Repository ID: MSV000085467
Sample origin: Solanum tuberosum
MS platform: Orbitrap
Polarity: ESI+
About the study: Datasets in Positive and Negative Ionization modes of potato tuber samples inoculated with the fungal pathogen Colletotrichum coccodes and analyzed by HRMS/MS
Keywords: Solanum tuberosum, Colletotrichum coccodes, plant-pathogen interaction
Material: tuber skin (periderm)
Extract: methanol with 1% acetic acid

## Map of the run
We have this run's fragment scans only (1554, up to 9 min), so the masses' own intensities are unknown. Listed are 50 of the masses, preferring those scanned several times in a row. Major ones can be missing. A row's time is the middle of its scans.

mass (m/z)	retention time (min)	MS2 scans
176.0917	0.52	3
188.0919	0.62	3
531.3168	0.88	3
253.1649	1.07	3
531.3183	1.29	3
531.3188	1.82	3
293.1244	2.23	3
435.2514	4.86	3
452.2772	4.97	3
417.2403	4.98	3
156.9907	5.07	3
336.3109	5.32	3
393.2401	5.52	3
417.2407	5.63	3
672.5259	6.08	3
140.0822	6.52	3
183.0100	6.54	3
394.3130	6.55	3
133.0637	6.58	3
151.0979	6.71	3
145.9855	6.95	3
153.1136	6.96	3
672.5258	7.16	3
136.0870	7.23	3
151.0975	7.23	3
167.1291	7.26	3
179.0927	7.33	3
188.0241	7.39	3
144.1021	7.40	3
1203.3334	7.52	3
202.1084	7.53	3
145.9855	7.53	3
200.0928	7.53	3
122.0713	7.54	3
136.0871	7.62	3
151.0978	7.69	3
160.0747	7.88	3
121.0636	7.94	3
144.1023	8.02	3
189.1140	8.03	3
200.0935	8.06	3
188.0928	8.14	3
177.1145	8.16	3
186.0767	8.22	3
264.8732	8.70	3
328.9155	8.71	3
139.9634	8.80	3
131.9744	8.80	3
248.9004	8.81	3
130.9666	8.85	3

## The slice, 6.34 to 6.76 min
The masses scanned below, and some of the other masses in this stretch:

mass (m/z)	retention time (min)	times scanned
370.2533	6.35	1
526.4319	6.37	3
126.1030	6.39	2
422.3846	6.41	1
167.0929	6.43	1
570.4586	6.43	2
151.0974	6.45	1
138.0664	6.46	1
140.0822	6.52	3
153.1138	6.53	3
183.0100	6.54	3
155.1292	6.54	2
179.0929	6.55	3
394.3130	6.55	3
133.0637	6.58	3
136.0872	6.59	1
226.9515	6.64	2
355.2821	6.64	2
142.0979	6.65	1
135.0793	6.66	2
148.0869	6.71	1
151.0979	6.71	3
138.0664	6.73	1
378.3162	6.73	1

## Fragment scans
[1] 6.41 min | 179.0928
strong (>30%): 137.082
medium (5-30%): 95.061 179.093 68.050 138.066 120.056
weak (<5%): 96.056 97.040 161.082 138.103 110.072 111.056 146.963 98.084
The ion is C8H11N4O+.
Peaks: 68.050 C4H6N+; 95.061 C5H7N2+; 96.056 C4H6N3+; 97.040 C4H5N2O+; 120.056 C6H6N3+; 137.082 C6H9N4+; 138.066 C6H8N3O+; 161.082 C8H9N4+; 179.093 C8H11N4O+ precursor

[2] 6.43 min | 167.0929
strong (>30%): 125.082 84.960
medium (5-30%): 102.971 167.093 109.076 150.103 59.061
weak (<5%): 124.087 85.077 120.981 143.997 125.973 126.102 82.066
Likely formula C7H10N4O ([M+H]+, ion C7H11N4O+).
Peaks: 59.061 C2H7N2+; 85.077 C4H9N2+; 109.076 C6H9N2+; 124.087 C6H10N3+; 125.082 C5H9N4+; 167.093 C7H11N4O+ precursor
Structure candidates for C7H10N4O [M+H]+, most likely first: CC(=O)Nc1nnc(C)c(C)n1 (in silico): 7%; CC(=O)Nc1nc(C)nc(C)n1 (in silico): 4%; something else: 89%

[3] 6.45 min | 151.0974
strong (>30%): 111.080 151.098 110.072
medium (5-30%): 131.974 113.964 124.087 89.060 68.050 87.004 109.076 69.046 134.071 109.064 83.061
Ion formula probably C7H11N4+.
Peaks: 68.050 C4H6N+; 69.046 C3H5N2+; 83.061 C4H7N2+; 109.064 C5H7N3+•; 109.076 C6H9N2+; 110.072 C5H8N3+; 124.087 C6H10N3+; 134.071 C7H8N3+; 151.098 C7H11N4+ precursor

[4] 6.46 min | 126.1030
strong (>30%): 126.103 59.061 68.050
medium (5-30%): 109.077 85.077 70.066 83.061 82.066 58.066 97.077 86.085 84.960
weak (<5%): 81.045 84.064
The ion is C6H12N3+.
Peaks: 58.066 C3H8N+; 59.061 C2H7N2+; 68.050 C4H6N+; 70.066 C4H8N+; 81.045 C4H5N2+; 82.066 C5H8N+; 83.061 C4H7N2+; 85.077 C4H9N2+; 97.077 C5H9N2+; 109.077 C6H9N2+; 126.103 C6H12N3+ precursor

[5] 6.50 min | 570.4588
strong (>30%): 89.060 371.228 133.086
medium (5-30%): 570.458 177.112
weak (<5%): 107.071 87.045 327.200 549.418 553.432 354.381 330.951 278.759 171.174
Likely formula C29H60O9 ([M+NH4]+, ion C29H64NO9+). Class: Organooxygen compounds.
Peaks: 89.060 C4H9O2+; 133.086 C6H13O3+; 177.112 C8H17O4+; 371.228 C16H35O9+; 570.458 C29H64NO9+ precursor
Structure candidates for C29H60O9 [M+NH4]+, most likely first: CCCCCCCCCCCC(C)OCCOCCOCCOCCOCCOCCOCCOCCO: 26%; CCCCCCCCCCCCCOCCOCCOCCOCCOCCOCCOCCOCCO: 14%; CCCCCCCCCCC(CC)OCCOCCOCCOCCOCCOCCOCCOCCO (in silico): 4%; CCCCCCC(CCCCCC)OCCOCCOCCOCCOCCOCCOCCOCCO (in silico): 3%; something else: 53%

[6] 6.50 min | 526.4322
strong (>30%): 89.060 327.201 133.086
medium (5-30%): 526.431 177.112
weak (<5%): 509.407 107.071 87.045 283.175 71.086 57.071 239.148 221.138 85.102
Likely formula C27H56O8 ([M+NH4]+, ion C27H60NO8+). Class: Organooxygen compounds.
Peaks: 107.071 C4H11O3+; 327.201 C14H31O8+; 509.407 C27H57O8+; 526.431 C27H60NO8+ precursor
Structure candidates for C27H56O8 [M+NH4]+, most likely first: CCCCCCCCCCCCCOCCOCCOCCOCCOCCOCCOCCO: 19%; CCCCCCCCCCCC(C)OCCOCCOCCOCCOCCOCCOCCO (in silico): 10%; something else: 71%

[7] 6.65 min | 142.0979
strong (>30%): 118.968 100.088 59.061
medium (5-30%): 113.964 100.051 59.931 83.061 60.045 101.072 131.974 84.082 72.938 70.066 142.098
Ion formula probably C6H12N3O+. This spectrum alone may not be enough to confirm it.
Peaks: 59.061 C2H7N2+; 60.045 C2H6NO+; 70.066 C4H8N+; 83.061 C4H7N2+; 84.082 C5H10N+; 100.051 C3H6N3O+; 100.088 C4H10N3+; 101.072 C4H9N2O+; 142.098 C6H12N3O+ precursor

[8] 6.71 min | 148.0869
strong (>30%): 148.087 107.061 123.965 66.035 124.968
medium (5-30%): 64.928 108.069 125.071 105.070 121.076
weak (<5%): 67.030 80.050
The ion is C8H10N3+.

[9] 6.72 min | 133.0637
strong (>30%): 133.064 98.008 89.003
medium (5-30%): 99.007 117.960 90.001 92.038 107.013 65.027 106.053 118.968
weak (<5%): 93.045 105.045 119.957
Precursor loses HCN to 106.053. By mass alone: 105.045 C6H5N2+, 93.045 C5H5N2+.

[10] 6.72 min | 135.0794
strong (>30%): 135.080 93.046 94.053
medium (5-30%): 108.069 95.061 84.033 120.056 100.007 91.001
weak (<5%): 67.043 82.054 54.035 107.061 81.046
Precursor loses HCN to 108.069. By mass alone: 95.061 C5H7N2+.

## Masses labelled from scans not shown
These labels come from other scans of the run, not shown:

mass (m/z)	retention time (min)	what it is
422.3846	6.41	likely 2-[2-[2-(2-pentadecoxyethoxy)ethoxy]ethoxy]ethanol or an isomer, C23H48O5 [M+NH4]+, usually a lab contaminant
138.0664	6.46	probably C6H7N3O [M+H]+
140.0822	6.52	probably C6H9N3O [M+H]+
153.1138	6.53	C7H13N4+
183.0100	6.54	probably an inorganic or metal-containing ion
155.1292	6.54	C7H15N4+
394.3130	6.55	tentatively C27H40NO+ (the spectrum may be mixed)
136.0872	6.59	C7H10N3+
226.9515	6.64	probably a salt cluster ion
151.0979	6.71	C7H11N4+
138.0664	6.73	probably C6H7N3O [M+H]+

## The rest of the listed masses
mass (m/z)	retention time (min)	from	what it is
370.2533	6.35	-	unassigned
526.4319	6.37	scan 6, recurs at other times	probably C27H56O8 [M+NH4]+ (perhaps background, or a peak's tail)
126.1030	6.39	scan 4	C6H12N3+
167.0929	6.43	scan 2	probably C7H10N4O [M+H]+
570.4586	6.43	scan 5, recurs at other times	probably C29H60O9 [M+NH4]+ (perhaps background, or a peak's tail)
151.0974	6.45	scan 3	tentatively C7H11N4+
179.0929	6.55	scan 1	C8H11N4O+
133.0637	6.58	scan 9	unassigned
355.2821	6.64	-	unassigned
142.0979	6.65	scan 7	tentatively C6H12N3O+
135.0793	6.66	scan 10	unassigned
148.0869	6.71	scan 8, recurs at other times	probably C8H10N3+ (perhaps background, or a peak's tail)
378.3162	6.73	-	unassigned